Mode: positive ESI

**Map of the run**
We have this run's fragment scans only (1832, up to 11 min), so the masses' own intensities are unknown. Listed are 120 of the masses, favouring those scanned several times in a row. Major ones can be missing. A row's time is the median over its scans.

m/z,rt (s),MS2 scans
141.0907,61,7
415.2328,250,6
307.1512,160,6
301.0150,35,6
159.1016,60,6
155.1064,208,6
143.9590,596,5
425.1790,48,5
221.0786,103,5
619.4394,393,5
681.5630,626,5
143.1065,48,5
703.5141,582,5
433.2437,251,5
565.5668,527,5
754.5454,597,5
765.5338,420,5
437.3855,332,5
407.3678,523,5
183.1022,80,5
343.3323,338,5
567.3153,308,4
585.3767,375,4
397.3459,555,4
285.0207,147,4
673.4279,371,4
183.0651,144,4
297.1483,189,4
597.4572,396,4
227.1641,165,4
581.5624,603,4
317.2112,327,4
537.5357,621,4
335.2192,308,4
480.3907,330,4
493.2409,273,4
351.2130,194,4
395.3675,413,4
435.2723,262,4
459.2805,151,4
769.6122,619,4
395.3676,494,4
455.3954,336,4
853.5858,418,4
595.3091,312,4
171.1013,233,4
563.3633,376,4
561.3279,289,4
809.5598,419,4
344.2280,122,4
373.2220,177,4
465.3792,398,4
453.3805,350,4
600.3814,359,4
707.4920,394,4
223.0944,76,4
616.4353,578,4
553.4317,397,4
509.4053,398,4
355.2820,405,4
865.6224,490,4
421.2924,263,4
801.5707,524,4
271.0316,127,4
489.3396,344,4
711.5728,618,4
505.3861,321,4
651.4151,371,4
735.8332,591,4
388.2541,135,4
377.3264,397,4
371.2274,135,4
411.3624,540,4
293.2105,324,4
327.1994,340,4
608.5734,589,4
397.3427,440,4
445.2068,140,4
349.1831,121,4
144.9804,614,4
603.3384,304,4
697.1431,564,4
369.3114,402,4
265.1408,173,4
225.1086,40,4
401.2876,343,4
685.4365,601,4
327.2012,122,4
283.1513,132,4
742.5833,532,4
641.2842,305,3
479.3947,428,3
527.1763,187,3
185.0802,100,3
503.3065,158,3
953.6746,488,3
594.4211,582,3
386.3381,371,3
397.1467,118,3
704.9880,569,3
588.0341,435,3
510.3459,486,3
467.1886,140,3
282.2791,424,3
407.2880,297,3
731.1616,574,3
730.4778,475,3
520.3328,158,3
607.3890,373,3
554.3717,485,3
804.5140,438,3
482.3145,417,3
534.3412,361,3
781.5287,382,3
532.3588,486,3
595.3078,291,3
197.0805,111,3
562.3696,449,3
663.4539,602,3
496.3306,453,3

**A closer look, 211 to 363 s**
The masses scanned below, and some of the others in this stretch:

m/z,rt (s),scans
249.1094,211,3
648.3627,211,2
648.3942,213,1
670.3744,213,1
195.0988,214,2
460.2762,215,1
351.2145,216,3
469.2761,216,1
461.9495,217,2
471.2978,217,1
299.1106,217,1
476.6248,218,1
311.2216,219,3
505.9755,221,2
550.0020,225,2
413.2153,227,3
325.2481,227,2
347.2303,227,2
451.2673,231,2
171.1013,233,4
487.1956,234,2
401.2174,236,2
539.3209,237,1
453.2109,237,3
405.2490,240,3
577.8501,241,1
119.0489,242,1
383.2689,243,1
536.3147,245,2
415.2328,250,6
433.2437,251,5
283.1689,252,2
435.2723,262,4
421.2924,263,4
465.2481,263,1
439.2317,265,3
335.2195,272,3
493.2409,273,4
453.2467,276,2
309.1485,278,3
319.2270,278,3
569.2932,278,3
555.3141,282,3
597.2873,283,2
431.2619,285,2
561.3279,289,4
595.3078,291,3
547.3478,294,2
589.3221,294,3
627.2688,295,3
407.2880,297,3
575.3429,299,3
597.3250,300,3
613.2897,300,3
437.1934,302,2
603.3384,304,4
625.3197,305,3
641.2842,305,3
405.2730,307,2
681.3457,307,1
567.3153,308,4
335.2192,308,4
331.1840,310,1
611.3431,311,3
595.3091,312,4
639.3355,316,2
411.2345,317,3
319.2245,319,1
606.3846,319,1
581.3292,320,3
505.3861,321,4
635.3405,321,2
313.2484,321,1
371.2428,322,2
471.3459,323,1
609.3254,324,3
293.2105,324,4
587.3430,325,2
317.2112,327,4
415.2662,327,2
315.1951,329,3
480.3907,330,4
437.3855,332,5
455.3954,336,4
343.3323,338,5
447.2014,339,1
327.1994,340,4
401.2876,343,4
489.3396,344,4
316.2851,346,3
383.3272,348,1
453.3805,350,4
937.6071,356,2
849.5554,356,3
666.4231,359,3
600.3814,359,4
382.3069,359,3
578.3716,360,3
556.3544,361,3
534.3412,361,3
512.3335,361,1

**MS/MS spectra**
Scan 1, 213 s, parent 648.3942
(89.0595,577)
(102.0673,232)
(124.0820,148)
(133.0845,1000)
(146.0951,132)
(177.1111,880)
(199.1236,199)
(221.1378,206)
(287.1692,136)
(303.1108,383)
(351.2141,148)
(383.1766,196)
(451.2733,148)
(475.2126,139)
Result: Ion formula probably C32H58NO12+. This scan alone may not settle the call.

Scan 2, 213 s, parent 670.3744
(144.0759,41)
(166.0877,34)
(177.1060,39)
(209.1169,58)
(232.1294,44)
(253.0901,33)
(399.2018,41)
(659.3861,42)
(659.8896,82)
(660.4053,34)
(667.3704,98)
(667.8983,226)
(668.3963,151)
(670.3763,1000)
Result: Ion formula probably C32H57NNaO12+. Another ion of the same compound would help confirm this.

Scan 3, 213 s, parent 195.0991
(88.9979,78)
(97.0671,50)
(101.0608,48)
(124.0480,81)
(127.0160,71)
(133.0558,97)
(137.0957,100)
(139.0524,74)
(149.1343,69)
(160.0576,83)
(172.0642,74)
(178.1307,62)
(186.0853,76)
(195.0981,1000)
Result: Ion formula probably C9H16NaO3+. This scan alone may not settle the call.

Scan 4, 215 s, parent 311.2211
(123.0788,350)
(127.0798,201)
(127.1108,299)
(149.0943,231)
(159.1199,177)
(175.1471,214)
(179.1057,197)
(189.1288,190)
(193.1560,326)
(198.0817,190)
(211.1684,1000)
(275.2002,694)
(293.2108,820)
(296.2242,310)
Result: Ion formula probably C18H31O4+.

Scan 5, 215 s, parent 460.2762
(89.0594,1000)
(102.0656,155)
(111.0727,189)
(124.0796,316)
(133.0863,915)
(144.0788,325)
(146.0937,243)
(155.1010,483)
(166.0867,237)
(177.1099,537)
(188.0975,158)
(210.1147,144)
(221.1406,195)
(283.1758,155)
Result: Small ions: 166.0867 C9H12NO2+, 133.0863 C6H13O3+, 102.0656 C3H8N3O+, 89.0594 C4H9O2+. Possible markers: 133.0863 (polyethylene glycol unit), 89.0594 (polyethylene glycol unit). Formula: undetermined. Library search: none.

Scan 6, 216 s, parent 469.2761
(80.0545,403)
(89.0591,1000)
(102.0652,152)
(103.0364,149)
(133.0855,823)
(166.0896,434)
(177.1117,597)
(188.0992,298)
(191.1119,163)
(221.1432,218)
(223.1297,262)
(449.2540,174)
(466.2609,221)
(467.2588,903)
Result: Small ions: 133.0855 C6H13O3+, 89.0591 C4H9O2+. Possible markers: 133.0855 (polyethylene glycol unit), 89.0591 (polyethylene glycol unit). Formula: undetermined. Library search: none.

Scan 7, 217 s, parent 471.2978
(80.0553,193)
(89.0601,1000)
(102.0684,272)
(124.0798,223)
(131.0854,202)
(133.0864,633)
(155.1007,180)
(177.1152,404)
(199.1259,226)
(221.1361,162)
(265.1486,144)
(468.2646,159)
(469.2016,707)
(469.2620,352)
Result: Small ions: 133.0864 C6H13O3+, 131.0854 C10H11+, 89.0601 C4H9O2+. Possible markers: 133.0864 (polyethylene glycol unit), 89.0601 (polyethylene glycol unit). Formula: undetermined. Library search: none.

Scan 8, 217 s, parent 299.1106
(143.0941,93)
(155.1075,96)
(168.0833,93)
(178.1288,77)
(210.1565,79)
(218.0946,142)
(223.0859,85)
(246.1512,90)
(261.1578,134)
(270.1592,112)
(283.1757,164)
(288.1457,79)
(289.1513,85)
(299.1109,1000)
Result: Ion formula probably C12H20NaO7+. This scan alone may not settle the call.

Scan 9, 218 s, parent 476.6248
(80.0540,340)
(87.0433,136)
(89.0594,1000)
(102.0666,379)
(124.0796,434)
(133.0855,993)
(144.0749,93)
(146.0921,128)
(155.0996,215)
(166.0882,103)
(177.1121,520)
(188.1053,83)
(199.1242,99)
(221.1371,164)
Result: Small ions: 146.0921 C5H12N3O2+, 133.0855 C6H13O3+, 89.0594 C4H9O2+. Possible markers: 133.0855 (polyethylene glycol unit), 89.0594 (polyethylene glycol unit). Formula: undetermined. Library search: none.

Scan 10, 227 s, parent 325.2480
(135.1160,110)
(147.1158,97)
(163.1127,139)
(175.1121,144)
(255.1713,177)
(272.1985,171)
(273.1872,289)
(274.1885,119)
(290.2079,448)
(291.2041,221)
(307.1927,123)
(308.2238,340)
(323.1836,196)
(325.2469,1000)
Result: Ion formula probably C18H33N2O3+. This scan alone may not settle the call.

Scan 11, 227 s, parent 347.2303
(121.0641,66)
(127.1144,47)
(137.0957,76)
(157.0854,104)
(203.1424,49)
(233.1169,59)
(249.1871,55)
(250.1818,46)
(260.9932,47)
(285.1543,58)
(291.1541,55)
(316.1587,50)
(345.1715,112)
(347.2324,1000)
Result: Ion formula probably C18H32N2NaO3+. Another ion of the same compound would help confirm this.

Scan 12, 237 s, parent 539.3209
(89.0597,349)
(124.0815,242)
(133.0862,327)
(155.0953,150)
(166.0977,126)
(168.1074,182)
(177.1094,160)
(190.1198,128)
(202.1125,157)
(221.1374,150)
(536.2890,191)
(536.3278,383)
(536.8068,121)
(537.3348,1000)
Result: Small ions: 166.0977 C8H12N3O+, 133.0862 C6H13O3+, 89.0597 C4H9O2+. Possible markers: 133.0862 (polyethylene glycol unit), 89.0597 (polyethylene glycol unit). Formula: undetermined. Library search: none.

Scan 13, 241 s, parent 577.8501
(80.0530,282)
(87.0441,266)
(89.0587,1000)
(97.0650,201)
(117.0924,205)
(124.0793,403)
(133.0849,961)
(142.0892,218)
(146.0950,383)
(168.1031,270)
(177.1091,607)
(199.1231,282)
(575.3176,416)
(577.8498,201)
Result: Small ions: 97.0650 C6H9O+, 87.0441 C4H7O2+. Formula: undetermined. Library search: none.

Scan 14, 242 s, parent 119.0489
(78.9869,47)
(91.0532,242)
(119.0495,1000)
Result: The ion is C8H7O+. This scan alone may not settle the call.
Chance of each structure:
- Phenylacetic acid, O=C(O)Cc1ccccc1 as [M+H-H2O]+ 0.27
- 2-methylbicyclo[4.1.0]hepta-1,3,5-trien-7-one, Cc1cccc2c(=O)c12 as [M+H]+ 0.05
- none of these 0.68
Peaks:
- m/z 91.0532 C7H7+ (CO lost)
- m/z 119.0495 precursor

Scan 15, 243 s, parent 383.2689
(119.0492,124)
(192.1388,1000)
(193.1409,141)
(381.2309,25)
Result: Ion formula probably C24H35N2O2+. Another ion of the same compound would help confirm this.
Peaks:
- m/z 119.0492 C8H7O+
- m/z 192.1388 C12H18NO+

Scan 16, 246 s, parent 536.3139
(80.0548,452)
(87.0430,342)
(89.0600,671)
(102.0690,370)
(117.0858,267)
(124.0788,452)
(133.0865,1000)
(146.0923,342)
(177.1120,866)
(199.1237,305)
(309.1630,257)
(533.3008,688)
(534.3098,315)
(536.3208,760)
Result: Small ions: 146.0923 C5H12N3O2+, 89.0600 C4H9O2+. Possible markers: 89.0600 (polyethylene glycol unit). Formula: undetermined. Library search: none.

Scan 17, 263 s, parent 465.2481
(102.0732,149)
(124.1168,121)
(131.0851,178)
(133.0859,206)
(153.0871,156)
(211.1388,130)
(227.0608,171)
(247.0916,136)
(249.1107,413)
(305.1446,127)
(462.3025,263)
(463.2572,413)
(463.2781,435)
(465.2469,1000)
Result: Small ions: 133.0859 C6H13O3+, 131.0851 C10H11+. Possible markers: 133.0859 (polyethylene glycol unit). Formula: undetermined. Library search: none.

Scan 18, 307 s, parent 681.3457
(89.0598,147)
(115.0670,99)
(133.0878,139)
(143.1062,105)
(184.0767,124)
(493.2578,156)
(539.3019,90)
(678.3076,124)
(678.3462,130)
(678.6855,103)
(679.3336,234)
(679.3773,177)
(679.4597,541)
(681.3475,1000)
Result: Small ions: 89.0598 C4H9O2+. Possible markers: 89.0598 (polyethylene glycol unit). Formula: undetermined. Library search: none.

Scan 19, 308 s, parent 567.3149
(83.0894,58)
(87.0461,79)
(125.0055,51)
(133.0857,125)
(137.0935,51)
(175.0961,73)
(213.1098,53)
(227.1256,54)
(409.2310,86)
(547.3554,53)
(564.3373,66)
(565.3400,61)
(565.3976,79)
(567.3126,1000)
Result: Ion formula probably C28H48NaO10+. This scan alone may not settle the call.

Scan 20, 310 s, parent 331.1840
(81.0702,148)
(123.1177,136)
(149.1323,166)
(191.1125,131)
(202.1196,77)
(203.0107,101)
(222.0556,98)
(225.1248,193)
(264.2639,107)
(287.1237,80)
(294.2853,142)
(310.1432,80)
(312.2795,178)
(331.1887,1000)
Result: Small ions: 149.1323 C11H17+, 81.0702 C6H9+. Formula: undetermined. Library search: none.

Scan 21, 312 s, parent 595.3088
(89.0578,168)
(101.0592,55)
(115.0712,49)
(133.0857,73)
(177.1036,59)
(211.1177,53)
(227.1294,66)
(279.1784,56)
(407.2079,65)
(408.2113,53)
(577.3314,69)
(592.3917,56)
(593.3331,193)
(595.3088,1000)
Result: Small ions: 133.0857 C6H13O3+. Possible markers: 133.0857 (polyethylene glycol unit). Formula: undetermined. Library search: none.

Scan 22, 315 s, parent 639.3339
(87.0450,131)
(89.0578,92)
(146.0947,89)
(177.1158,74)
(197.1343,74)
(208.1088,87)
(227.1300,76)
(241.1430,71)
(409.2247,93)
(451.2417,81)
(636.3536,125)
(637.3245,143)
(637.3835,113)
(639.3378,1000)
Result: Ion formula probably C31H52NaO12+. This scan alone may not settle the call.

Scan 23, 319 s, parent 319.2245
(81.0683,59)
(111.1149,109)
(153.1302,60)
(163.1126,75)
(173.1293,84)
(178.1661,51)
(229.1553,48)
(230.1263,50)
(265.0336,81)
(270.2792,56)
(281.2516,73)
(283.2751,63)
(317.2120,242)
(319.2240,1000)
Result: Ion formula probably C18H32NaO3+. Another ion of the same compound would help confirm this.

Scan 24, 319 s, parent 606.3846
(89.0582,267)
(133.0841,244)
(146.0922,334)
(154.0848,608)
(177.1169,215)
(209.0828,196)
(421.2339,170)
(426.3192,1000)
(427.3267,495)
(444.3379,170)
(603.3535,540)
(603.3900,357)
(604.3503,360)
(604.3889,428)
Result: Ion formula probably C30H56NO11+. This spectrum alone may not be enough to confirm it.

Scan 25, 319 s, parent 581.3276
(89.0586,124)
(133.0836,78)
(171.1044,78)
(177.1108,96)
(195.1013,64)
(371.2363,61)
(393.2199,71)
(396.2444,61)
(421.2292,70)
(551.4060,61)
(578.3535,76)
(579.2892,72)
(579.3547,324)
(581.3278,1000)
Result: Formula: undetermined. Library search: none.

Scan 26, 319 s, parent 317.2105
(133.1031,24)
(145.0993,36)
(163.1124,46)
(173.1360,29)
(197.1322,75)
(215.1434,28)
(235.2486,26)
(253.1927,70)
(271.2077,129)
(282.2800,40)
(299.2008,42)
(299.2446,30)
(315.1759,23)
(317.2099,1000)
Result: Likely formula C20H28O3 ([M+H]+, ion C20H29O3+).

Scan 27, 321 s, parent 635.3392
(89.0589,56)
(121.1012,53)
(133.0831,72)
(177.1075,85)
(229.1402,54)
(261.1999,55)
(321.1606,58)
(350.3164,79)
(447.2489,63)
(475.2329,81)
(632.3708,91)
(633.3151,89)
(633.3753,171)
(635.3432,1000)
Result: Ion formula probably C30H47N6O9+. This spectrum alone may not be enough to confirm it.
Peaks:
- m/z 89.0589 C4H9O2+
- m/z 121.1012 C9H13+
- m/z 229.1402 C8H17N6O2+
- m/z 321.1606 C20H21N2O2+
- m/z 350.3164 C21H40N3O+
- m/z 447.2489 C24H35N2O6+
- m/z 635.3432 precursor

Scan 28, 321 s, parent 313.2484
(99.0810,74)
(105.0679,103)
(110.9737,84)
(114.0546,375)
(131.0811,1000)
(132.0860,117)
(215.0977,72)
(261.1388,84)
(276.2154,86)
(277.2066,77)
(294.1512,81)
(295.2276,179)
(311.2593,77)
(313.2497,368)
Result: Likely formula C17H32N2O3 ([M+H]+, ion C17H33N2O3+).
Peaks:
- m/z 99.0810 C6H11O+
- m/z 114.0546 C5H8NO2+
- m/z 131.0811 C5H11N2O2+
- m/z 313.2497 precursor

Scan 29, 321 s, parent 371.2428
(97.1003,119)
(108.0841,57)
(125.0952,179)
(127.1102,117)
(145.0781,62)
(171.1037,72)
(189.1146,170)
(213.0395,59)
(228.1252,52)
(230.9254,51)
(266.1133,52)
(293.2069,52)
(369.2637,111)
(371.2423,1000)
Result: Ion formula probably C20H35O6+. This scan alone may not settle the call.

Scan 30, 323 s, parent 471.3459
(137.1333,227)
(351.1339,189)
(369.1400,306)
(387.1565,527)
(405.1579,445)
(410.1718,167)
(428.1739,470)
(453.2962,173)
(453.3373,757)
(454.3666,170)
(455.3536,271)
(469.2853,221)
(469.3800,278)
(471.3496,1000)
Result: Formula: undetermined. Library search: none.

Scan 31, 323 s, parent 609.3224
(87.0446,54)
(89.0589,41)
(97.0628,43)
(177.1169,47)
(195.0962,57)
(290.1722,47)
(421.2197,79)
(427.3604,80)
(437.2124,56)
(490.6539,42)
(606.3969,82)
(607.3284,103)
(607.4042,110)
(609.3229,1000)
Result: Ion formula probably C30H50NaO11+. Another ion of the same compound would help confirm this.

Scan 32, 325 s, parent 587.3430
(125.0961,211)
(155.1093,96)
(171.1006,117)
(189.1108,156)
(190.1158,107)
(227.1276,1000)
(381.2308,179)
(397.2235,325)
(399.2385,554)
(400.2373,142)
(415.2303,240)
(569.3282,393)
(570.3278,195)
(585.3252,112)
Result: Ion formula probably C30H51O11+. This scan alone may not settle the call.
Peaks:
- m/z 125.0961 C8H13O+
- m/z 171.1006 C9H15O3+
- m/z 227.1276 C12H19O4+
- m/z 397.2235 C21H33O7+
- m/z 399.2385 C21H35O7+

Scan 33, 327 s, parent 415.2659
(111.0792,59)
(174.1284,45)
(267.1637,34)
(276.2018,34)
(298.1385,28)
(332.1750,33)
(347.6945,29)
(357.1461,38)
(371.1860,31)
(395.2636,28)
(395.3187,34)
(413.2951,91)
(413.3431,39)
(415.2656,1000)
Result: Small ions: 174.1284 C12H16N+. Formula: undetermined. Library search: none.

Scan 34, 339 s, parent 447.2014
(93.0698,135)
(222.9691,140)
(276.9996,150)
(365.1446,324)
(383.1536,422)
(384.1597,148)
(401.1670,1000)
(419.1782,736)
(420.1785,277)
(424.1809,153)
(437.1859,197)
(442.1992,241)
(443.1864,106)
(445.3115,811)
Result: Small ions: 93.0698 C7H9+. Formula: undetermined. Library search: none.

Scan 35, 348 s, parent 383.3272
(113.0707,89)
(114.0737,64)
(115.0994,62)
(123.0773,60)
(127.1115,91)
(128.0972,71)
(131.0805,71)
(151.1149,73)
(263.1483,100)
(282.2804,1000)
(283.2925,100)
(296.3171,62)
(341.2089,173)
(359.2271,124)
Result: Ion formula probably C22H43N2O3+.

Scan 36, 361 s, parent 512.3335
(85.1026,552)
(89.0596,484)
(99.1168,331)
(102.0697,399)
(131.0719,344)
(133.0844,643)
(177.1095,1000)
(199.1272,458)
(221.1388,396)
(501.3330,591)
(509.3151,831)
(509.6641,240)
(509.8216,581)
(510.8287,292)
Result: Small ions: 99.1168 C7H15+, 89.0596 C4H9O2+. Possible markers: 89.0596 (polyethylene glycol unit). Formula: undetermined. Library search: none.

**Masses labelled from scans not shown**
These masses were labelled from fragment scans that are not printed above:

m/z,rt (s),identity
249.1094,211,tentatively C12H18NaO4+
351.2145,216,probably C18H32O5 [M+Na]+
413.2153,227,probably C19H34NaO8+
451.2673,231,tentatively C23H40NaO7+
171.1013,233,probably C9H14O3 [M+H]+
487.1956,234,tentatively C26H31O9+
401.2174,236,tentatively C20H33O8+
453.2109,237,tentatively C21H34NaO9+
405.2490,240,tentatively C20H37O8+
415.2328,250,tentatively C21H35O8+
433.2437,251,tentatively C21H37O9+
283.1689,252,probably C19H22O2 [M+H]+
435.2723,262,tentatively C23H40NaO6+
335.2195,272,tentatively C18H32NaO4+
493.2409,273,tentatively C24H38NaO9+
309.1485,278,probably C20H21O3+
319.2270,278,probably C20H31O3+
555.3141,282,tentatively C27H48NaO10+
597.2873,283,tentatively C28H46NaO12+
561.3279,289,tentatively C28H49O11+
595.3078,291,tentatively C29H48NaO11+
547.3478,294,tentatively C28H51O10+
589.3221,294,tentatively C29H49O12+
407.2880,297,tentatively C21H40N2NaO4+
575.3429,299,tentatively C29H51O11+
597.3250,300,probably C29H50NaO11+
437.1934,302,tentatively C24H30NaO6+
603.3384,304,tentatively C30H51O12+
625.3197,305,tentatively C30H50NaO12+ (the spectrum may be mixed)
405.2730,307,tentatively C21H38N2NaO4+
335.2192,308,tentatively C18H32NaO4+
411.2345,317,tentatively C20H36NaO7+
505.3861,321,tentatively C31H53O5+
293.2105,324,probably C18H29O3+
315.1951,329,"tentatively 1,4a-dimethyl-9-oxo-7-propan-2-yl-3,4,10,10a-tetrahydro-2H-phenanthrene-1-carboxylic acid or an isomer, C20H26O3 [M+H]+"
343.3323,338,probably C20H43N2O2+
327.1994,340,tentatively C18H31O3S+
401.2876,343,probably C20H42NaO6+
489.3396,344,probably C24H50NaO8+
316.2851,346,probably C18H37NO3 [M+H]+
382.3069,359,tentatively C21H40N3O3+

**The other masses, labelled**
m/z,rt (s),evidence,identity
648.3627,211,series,"likely a PEG-type polymer or detergent, one of a series with steps of C2H4O"
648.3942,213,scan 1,"tentatively C32H58NO12+, in a PEG-type series, so probably a contaminant"
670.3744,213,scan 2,"tentatively C32H57NNaO12+, in a PEG-type series, so probably a contaminant"
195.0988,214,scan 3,tentatively C9H16NaO3+
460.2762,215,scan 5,no label
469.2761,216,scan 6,no label
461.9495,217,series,"likely a PEG-type polymer or detergent, one of a series with steps of C2H4O"
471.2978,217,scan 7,no label
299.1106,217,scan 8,tentatively C12H20NaO7+
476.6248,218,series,"likely a PEG-type polymer or detergent, one of a series with steps of C2H4O"
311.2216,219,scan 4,tentatively C18H31O4+
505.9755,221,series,"likely a PEG-type polymer or detergent, one of a series with steps of C2H4O"
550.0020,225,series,"likely a PEG-type polymer or detergent, one of a series with steps of C2H4O"
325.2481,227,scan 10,tentatively C18H33N2O3+
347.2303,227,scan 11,tentatively C18H32N2NaO3+
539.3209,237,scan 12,no label
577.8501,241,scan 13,no label
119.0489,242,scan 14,probably C8H7O+
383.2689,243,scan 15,tentatively C24H35N2O2+
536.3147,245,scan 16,no label
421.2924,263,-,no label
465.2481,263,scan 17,no label
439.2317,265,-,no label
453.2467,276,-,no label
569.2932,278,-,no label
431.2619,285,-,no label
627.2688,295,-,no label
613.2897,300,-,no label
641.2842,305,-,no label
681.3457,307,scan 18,no label
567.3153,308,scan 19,tentatively C28H48NaO10+
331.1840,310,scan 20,no label
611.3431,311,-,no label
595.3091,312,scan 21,no label
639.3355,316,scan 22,tentatively C31H52NaO12+
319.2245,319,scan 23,tentatively C18H32NaO3+
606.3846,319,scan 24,tentatively C30H56NO11+
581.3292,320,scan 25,no label
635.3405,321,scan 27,tentatively C30H47N6O9+
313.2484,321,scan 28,probably C17H32N2O3 [M+H]+
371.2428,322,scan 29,tentatively C20H35O6+
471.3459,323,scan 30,no label
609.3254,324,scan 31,tentatively C30H50NaO11+
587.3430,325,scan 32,tentatively C30H51O11+
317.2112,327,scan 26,probably C20H28O3 [M+H]+
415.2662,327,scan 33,no label
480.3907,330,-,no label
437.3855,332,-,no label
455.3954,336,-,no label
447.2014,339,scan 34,no label
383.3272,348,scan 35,tentatively C22H43N2O3+
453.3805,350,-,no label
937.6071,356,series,"likely a PEG-type polymer or detergent, one of a series with steps of C2H4O"
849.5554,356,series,"likely a PEG-type polymer or detergent, one of a series with steps of C2H4O"
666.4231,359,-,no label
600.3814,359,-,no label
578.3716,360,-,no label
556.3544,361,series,"likely a PEG-type polymer or detergent, one of a series with steps of C2H4O"
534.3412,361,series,"likely a PEG-type polymer or detergent, one of a series with steps of C2H4O"
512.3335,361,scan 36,no label